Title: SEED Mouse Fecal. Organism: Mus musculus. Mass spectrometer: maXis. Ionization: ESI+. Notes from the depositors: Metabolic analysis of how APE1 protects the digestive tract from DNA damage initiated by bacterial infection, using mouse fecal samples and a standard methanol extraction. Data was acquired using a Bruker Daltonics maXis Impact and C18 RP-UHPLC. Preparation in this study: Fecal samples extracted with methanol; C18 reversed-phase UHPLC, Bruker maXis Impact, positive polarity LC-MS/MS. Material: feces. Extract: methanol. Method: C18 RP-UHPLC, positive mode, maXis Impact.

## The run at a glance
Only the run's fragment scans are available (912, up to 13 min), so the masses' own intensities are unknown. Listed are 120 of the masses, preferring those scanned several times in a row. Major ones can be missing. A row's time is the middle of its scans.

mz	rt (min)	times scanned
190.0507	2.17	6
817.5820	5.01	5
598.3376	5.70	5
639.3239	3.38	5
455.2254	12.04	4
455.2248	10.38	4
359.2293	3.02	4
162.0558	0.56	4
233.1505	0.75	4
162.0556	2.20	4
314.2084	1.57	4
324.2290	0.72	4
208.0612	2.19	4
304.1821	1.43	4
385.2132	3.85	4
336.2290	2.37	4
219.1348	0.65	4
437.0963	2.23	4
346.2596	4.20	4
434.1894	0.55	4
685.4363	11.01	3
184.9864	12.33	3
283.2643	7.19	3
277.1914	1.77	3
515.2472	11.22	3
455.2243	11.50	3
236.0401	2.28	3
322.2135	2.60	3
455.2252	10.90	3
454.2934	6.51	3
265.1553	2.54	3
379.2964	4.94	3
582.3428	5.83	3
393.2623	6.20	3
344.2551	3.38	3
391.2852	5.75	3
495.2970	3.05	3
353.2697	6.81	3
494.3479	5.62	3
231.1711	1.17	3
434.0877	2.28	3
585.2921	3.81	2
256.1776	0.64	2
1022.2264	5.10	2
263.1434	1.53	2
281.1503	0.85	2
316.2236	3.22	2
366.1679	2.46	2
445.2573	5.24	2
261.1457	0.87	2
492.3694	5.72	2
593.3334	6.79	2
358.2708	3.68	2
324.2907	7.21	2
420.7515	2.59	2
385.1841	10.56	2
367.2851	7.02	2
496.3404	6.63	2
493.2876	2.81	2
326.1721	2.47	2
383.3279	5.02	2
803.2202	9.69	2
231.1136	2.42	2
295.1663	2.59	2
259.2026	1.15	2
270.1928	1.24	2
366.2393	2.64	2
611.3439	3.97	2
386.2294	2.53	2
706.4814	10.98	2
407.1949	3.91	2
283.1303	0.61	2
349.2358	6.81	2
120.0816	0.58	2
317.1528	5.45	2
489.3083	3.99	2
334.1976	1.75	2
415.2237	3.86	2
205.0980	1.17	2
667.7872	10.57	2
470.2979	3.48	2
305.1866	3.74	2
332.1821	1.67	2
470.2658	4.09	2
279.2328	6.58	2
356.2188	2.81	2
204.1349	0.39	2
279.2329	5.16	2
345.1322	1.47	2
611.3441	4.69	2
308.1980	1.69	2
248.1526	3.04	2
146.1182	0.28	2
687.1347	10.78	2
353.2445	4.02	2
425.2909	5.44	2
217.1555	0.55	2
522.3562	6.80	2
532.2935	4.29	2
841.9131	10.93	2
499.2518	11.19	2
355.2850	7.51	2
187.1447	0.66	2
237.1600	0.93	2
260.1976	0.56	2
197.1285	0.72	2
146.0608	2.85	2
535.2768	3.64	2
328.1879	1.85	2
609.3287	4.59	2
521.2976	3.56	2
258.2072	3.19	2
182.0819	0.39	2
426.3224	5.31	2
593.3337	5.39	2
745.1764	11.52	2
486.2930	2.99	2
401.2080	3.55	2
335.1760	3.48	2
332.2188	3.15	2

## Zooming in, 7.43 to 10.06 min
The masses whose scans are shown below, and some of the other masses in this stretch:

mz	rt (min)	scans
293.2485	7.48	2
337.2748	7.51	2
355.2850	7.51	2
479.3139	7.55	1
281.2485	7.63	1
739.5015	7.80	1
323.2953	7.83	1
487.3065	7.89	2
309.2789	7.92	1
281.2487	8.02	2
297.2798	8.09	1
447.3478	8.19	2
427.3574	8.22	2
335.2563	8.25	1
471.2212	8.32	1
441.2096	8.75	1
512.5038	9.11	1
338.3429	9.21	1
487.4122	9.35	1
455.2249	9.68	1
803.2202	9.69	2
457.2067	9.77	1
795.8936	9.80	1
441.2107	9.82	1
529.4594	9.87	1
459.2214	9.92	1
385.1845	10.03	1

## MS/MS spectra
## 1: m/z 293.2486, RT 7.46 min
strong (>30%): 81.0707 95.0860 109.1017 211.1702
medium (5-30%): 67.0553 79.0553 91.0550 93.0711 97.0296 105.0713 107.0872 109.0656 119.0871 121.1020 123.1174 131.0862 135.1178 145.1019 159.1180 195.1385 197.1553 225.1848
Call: A weak lead: FA 18:3 methyl ester, C19H32O2, [M+H]+. (p = 0.79).
Fragment ions: 211.1702: C13H23O2+ (loss of C6H10); 197.1553: C12H21O2+ (loss of C7H12); 195.1385: C12H19O2+ (loss of C7H14); 159.1180: C12H15+; 145.1019: C11H13+; 135.1178: C10H15+; 131.0862: C10H11+; 123.1174: C9H15+; 121.1020: C9H13+; 119.0871: C9H11+; 109.1017: C8H13+; 109.0656: C7H9O+; 105.0713: C8H9+; 97.0296: C5H5O2+; 95.0860: C7H11+; 93.0711: C7H9+; 91.0550: C7H7+; 81.0707: C6H9+; 79.0553: C6H7+; 67.0553: C5H7+

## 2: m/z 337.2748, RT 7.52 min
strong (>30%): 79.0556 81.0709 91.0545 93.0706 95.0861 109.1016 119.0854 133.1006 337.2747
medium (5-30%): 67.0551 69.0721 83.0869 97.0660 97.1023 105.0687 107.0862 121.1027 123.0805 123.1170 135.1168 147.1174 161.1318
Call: A weak lead: MG 18:2, C21H38O4, [M+H-H2O]+. (p = 0.57).
Fragment ions: 337.2747: C21H37O3+ precursor; 147.1174: C11H15+; 135.1168: C10H15+; 123.1170: C9H15+; 123.0805: C8H11O+; 121.1027: C9H13+; 119.0854: C9H11+; 109.1016: C8H13+; 107.0862: C8H11+; 97.1023: C7H13+; 97.0660: C6H9O+; 95.0861: C7H11+; 93.0706: C7H9+; 91.0545: C7H7+; 83.0869: C6H11+; 81.0709: C6H9+; 79.0556: C6H7+; 67.0551: C5H7+

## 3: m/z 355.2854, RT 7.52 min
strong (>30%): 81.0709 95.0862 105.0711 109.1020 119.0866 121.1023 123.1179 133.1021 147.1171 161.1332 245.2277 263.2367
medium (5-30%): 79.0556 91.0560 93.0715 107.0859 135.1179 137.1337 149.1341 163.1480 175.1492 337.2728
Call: Elutes with scan 2, and the two masses fit one molecule, C21H38O4, as [M+H-H2O]+ there and [M+H]+ here. The ion is then C21H39O4+.
Fragment ions: 245.2277: C18H29+; 175.1492: C13H19+; 163.1480: C12H19+; 161.1332: C12H17+; 149.1341: C11H17+; 147.1171: C11H15+; 137.1337: C10H17+; 135.1179: C10H15+; 133.1021: C10H13+; 123.1179: C9H15+; 121.1023: C9H13+; 119.0866: C9H11+; 109.1020: C8H13+; 107.0859: C8H11+; 105.0711: C8H9+; 95.0862: C7H11+; 81.0709: C6H9+; 79.0556: C6H7+

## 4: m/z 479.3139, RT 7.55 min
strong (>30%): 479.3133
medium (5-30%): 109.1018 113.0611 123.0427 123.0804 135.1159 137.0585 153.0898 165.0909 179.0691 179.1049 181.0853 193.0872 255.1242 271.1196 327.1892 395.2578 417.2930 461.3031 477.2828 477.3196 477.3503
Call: Tentative composition C29H44NaO4+. This spectrum alone may not be enough to confirm it. (p = 0.52).
Fragment ions: 479.3133: C29H44NaO4+ precursor; 461.3031: C29H42NaO3+ (loss of H2O); 395.2578: C24H36NaO3+ (loss of C5H8O); 193.0872: C11H13O3+; 181.0853: C8H14NaO3+; 179.1049: C9H16NaO2+; 179.0691: C8H12NaO3+; 153.0898: C7H14NaO2+; 137.0585: C6H10NaO2+; 123.0804: C8H11O+; 123.0427: C5H8NaO2+; 113.0611: C6H9O2+; 109.1018: C8H13+

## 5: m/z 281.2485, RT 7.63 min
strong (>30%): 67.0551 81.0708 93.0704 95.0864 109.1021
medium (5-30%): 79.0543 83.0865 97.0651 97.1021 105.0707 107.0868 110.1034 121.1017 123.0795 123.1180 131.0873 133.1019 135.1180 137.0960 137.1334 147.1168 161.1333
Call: A weak lead: FA 18:1;O, C18H34O3, [M+H-H2O]+. (p = 0.56).
Fragment ions: 147.1168: C11H15+; 137.1334: C10H17+; 137.0960: C9H13O+; 135.1180: C10H15+; 133.1019: C10H13+; 123.1180: C9H15+; 121.1017: C9H13+; 109.1021: C8H13+; 107.0868: C8H11+; 105.0707: C8H9+; 97.1021: C7H13+; 97.0651: C6H9O+; 95.0864: C7H11+; 93.0704: C7H9+; 83.0865: C6H11+; 81.0708: C6H9+; 79.0543: C6H7+; 67.0551: C5H7+

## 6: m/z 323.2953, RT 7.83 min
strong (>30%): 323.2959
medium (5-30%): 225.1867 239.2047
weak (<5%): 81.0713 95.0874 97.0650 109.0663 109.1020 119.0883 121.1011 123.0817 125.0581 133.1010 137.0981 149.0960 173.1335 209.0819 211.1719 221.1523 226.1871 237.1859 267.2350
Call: Tentative composition C21H39O2+. This spectrum alone may not be enough to confirm it. (p = 0.60).
Fragment ions: 323.2959: C21H39O2+ precursor; 237.1859: C15H25O2+ (loss of C6H14); 225.1867: C14H25O2+ (loss of C7H14); 173.1335: C13H17+; 149.0960: C10H13O+; 133.1010: C10H13+; 123.0817: C8H11O+; 121.1011: C9H13+; 109.1020: C8H13+; 109.0663: C7H9O+; 97.0650: C6H9O+; 81.0713: C6H9+

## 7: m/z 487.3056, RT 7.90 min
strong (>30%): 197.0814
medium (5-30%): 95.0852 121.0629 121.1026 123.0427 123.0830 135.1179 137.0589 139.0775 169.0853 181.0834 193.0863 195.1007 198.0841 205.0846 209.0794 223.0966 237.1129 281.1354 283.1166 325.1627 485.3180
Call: Tentative composition C29H43O6+. This scan alone may not settle the call. (p = 0.81).
Fragment ions: 237.1129: C13H17O4+; 223.0966: C12H15O4+; 197.0814: C10H13O4+; 193.0863: C11H13O3+; 135.1179: C10H15+; 121.1026: C9H13+; 95.0852: C7H11+

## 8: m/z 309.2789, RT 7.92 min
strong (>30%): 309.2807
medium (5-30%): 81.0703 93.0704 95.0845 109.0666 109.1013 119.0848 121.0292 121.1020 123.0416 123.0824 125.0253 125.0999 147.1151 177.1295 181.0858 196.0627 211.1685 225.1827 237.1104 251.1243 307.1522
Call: Composition C20H37O2+; not identified further.

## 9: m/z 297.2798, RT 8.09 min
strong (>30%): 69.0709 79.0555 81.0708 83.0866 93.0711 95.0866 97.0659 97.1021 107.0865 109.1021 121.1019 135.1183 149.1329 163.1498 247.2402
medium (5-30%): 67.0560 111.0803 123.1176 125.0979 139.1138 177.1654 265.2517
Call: Ion C19H37O2+, likely [M+H]+ of C19H36O2; structure open. (p = 0.82).
Fragment ions: 163.1498: C12H19+; 149.1329: C11H17+; 135.1183: C10H15+; 123.1176: C9H15+; 121.1019: C9H13+; 111.0803: C7H11O+; 109.1021: C8H13+; 107.0865: C8H11+; 97.1021: C7H13+; 97.0659: C6H9O+; 95.0866: C7H11+; 93.0711: C7H9+; 83.0866: C6H11+; 81.0708: C6H9+; 79.0555: C6H7+; 69.0709: C5H9+

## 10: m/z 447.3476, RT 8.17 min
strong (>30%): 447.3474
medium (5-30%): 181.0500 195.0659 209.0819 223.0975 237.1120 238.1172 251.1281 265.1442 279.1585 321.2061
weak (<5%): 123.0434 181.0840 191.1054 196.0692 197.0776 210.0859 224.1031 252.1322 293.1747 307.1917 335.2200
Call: Tentative composition C28H47O4+. (p = 0.75).
Fragment ions: 447.3474: C28H47O4+ precursor; 321.2061: C19H29O4+; 307.1917: C18H27O4+; 265.1442: C15H21O4+; 251.1281: C14H19O4+; 223.0975: C12H15O4+; 209.0819: C11H13O4+; 195.0659: C10H11O4+; 181.0500: C9H9O4+

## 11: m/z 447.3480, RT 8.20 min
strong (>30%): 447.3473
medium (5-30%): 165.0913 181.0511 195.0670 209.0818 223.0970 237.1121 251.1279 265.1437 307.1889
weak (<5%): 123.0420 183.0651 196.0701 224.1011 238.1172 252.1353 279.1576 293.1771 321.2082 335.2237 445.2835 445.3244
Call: Tentative composition C28H47O4+. (p = 0.75).
Fragment ions: 447.3473: C28H47O4+ precursor; 335.2237: C20H31O4+; 321.2082: C19H29O4+; 293.1771: C17H25O4+; 265.1437: C15H21O4+; 251.1279: C14H19O4+; 223.0970: C12H15O4+; 209.0818: C11H13O4+; 195.0670: C10H11O4+; 181.0511: C9H9O4+; 165.0913: C10H13O2+

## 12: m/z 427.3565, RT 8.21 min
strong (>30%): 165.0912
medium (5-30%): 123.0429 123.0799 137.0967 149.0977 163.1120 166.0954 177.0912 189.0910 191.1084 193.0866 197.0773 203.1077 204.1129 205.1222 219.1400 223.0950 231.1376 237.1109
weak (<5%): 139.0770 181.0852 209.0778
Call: Ion C29H47O2+, likely [M+H]+ of C29H46O2; structure open. (p = 0.71). Class: Prenol lipids.
Fragment ions: 219.1400: C14H19O2+; 203.1077: C13H15O2+; 191.1084: C12H15O2+; 189.0910: C12H13O2+; 177.0912: C11H13O2+; 165.0912: C10H13O2+; 163.1120: C11H15O+; 149.0977: C10H13O+; 139.0770: C8H11O2+; 137.0967: C9H13O+

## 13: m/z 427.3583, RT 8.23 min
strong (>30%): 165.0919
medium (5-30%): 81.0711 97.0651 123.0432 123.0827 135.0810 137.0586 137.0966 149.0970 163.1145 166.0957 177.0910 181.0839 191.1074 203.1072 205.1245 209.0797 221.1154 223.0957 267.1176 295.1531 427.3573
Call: Ion C29H47O2+, likely [M+H]+ of C29H46O2; structure open. (p = 0.73). Class: Prenol lipids.
Fragment ions: 427.3573: C29H47O2+ precursor; 205.1245: C13H17O2+; 203.1072: C13H15O2+; 191.1074: C12H15O2+; 177.0910: C11H13O2+; 165.0919: C10H13O2+; 149.0970: C10H13O+; 137.0966: C9H13O+; 135.0810: C9H11O+; 97.0651: C6H9O+; 81.0711: C6H9+
Structure candidates for C29H46O2 [M+H]+, most likely first: 16% CC(C)=CCCC(C)=CCCC(C)CCCC1(C)CCc2c(C)c(O)c(C)c(C)c2O1; 3% C=CC(C(C)CCC=C(C)CCCC(C)C)C1(C)CCc2c(C)c(O)c(C)c(C)c2O1; 3% CC(C)=CCCC(C)CCCC(C)=CCCC1(C)CCc2c(C)c(O)c(C)c(C)c2O1 (in silico); 78% something else

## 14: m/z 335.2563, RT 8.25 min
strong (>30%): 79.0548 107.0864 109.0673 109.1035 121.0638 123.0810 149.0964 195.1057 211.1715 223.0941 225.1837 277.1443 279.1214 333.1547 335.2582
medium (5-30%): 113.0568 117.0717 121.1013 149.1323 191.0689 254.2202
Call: Composition C19H36NaO3+; not identified further. Another ion of the same compound would help confirm this.

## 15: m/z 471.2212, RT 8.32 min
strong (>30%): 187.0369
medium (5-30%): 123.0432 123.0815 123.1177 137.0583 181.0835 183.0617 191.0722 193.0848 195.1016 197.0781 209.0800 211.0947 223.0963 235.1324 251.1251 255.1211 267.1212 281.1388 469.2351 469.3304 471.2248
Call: Small ions: 123.1177 C9H15+, 123.0815 C8H11O+.

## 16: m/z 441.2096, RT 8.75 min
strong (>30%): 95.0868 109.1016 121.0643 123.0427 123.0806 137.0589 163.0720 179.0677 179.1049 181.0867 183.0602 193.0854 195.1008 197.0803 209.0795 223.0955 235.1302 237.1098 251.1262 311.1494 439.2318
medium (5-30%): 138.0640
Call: Small ions: 109.1016 C8H13+, 95.0868 C7H11+.

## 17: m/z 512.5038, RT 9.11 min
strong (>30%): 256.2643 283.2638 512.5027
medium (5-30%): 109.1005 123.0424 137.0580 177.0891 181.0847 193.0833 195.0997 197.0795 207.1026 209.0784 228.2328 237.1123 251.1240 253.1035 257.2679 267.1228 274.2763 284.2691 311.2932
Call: Tentative formulas, best first: C32H66NO3+ 0.53. Under C32H66NO3+: fragments: 283.2638 C18H35O2+, 274.2763 C16H36NO2+, 256.2643 C16H34NO+, 228.2328 C14H30NO+.

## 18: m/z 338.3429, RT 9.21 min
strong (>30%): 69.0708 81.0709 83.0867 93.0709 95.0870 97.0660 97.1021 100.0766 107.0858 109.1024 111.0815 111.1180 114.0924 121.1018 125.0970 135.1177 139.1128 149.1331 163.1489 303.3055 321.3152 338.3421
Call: Ion C22H44NO+, likely [M+H]+ of C22H43NO; structure open. (p = 0.96). Class: Fatty Acyls.
Fragment ions: 338.3421: C22H44NO+ precursor; 321.3152: C22H41O+ (loss of NH3); 303.3055: C22H39+ (loss of H2O + NH3); 163.1489: C12H19+; 149.1331: C11H17+; 139.1128: C9H15O+; 135.1177: C10H15+; 125.0970: C8H13O+; 121.1018: C9H13+; 114.0924: C6H12NO+; 111.1180: C8H15+; 111.0815: C7H11O+; 109.1024: C8H13+; 107.0858: C8H11+; 100.0766: C5H10NO+; 97.1021: C7H13+; 97.0660: C6H9O+; 95.0870: C7H11+; 93.0709: C7H9+; 83.0867: C6H11+; 81.0709: C6H9+; 69.0708: C5H9+

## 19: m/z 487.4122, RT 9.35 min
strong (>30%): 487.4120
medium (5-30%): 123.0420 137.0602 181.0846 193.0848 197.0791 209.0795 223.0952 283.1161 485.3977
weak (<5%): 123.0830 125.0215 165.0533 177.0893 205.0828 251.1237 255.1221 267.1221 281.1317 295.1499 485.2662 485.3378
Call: No confident match or formula.

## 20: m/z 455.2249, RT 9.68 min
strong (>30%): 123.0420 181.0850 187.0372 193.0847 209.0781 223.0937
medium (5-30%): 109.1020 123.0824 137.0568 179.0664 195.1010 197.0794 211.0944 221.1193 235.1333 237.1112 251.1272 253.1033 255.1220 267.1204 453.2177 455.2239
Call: Ion C21H36NaO9+, likely [M+Na]+ of C21H36O9; structure open. (p = 0.79).
Fragment ions: 267.1204: C12H20NaO5+; 255.1220: C11H20NaO5+; 251.1272: C12H20NaO4+; 237.1112: C11H18NaO4+; 235.1333: C14H19O3+; 221.1193: C13H17O3+; 211.0944: C9H16NaO4+; 197.0794: C8H14NaO4+; 195.1010: C9H16NaO3+; 193.0847: C9H14NaO3+; 181.0850: C8H14NaO3+; 123.0420: C5H8NaO2+; 109.1020: C8H13+

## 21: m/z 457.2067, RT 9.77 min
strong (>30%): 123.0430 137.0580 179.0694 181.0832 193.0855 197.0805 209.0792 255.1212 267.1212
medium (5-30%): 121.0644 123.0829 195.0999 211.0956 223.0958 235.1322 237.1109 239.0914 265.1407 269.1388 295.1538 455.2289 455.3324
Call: Ion C20H34NaO10+, likely [M+Na]+ of C20H34O10; structure open. This scan alone may not settle the call. (p = 0.79).
Fragment ions: 295.1538: C14H24NaO5+; 267.1212: C12H20NaO5+; 255.1212: C11H20NaO5+; 237.1109: C11H18NaO4+; 235.1322: C12H20NaO3+; 223.0958: C10H16NaO4+; 211.0956: C9H16NaO4+; 209.0792: C9H14NaO4+; 197.0805: C8H14NaO4+; 195.0999: C9H16NaO3+; 193.0855: C9H14NaO3+; 179.0694: C8H12NaO3+; 137.0580: C6H10NaO2+; 123.0430: C5H8NaO2+

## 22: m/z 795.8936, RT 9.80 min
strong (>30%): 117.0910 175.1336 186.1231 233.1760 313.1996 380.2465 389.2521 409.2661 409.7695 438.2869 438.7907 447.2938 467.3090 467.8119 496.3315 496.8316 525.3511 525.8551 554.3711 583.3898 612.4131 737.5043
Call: Unassigned.

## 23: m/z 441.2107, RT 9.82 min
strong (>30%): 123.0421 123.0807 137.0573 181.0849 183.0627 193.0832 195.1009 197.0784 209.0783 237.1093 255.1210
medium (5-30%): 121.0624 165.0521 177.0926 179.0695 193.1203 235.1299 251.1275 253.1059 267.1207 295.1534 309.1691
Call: Ion C20H34NaO9+, likely [M+Na]+ of C20H34O9; structure open. This scan alone may not settle the call. (p = 0.81).
Fragment ions: 309.1691: C15H26NaO5+; 295.1534: C14H24NaO5+; 267.1207: C12H20NaO5+; 255.1210: C11H20NaO5+; 253.1059: C11H18NaO5+; 251.1275: C12H20NaO4+; 195.1009: C9H16NaO3+; 193.1203: C10H18NaO2+; 181.0849: C8H14NaO3+; 179.0695: C8H12NaO3+; 177.0926: C11H13O2+; 137.0573: C6H10NaO2+; 123.0807: C8H11O+; 123.0421: C5H8NaO2+; 121.0624: C6H10NaO+

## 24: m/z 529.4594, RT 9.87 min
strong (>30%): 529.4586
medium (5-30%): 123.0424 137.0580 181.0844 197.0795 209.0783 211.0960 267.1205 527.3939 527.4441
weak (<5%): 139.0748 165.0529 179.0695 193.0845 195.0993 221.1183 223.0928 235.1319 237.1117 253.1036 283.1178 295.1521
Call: No annotation.

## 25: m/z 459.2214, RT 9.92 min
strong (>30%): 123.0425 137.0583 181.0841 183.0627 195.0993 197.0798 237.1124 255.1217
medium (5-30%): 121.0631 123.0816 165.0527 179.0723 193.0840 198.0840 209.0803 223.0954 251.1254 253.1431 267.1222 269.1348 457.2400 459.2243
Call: Tentative composition C20H36NaO10+. Another ion of the same compound would help confirm this. (p = 0.86).
Fragment ions: 459.2243: C20H36NaO10+ precursor; 267.1222: C12H20NaO5+; 255.1217: C11H20NaO5+; 253.1431: C12H22NaO4+; 251.1254: C12H20NaO4+; 237.1124: C13H17O4+; 223.0954: C10H16NaO4+; 209.0803: C9H14NaO4+; 197.0798: C8H14NaO4+; 195.0993: C9H16NaO3+; 193.0840: C9H14NaO3+; 181.0841: C8H14NaO3+; 179.0723: C10H11O3+; 165.0527: C7H10NaO3+; 137.0583: C6H10NaO2+; 123.0816: C8H11O+; 123.0425: C5H8NaO2+; 121.0631: C6H10NaO+

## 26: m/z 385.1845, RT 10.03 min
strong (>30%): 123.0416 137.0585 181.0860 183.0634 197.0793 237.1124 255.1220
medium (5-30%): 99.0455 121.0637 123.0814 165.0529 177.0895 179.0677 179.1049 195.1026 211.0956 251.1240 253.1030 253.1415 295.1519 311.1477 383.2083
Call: Tentative composition C17H30NaO8+. (p = 0.60).
Fragment ions: 311.1477: C14H24NaO6+ (loss of C3H6O2); 295.1519: C14H24NaO5+ (loss of C3H6O3); 255.1220: C11H20NaO5+; 253.1415: C12H22NaO4+; 211.0956: C9H16NaO4+; 197.0793: C8H14NaO4+; 195.1026: C11H15O3+; 183.0634: C7H12NaO4+; 181.0860: C10H13O3+; 179.1049: C9H16NaO2+; 177.0895: C9H14NaO2+; 165.0529: C7H10NaO3+; 137.0585: C6H10NaO2+; 123.0814: C8H11O+; 123.0416: C5H8NaO2+; 121.0637: C6H10NaO+; 99.0455: C5H7O2+

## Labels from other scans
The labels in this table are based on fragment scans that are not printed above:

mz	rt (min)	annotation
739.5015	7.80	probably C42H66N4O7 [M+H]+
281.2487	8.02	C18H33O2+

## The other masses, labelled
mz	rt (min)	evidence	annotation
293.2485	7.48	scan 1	tentatively FA 18:3 methyl ester, C19H32O2 [M+H]+
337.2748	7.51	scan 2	tentatively MG 18:2, C21H38O4 [M+H-H2O]+
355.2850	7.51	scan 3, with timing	probably [M+H]+ of the molecule that gives 337.2748 (tentatively MG 18:2)
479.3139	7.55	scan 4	tentatively C29H44NaO4+
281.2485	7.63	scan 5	tentatively FA 18:1;O, C18H34O3 [M+H-H2O]+
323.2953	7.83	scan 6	tentatively C21H39O2+
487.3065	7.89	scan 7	tentatively C29H43O6+
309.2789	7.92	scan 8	probably C20H37O2+
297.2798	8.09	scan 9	probably C19H36O2 [M+H]+
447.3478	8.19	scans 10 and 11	tentatively C28H47O4+
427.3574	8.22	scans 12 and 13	probably C29H46O2 [M+H]+
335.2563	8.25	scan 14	probably C19H36NaO3+
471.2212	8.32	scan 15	no label
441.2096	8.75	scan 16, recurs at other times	no label (perhaps background, or a peak's tail)
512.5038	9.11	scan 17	no label
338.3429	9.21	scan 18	probably C22H43NO [M+H]+
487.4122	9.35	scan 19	no label
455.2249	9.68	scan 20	probably C21H36O9 [M+Na]+
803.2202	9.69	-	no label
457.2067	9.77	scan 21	probably C20H34O10 [M+Na]+
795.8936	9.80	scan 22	no label
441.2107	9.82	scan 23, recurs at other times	probably C20H34O9 [M+Na]+ (perhaps background, or a peak's tail)
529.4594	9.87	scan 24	no label
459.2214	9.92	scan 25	tentatively C20H36NaO10+
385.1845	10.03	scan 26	tentatively C17H30NaO8+

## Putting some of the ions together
- At 7.51 min, 2 masses probably come from one molecule, tentatively MG 18:2 (C21H38O4): 337.2748 [M+H-H2O]+ and 355.2850 [M+H]+.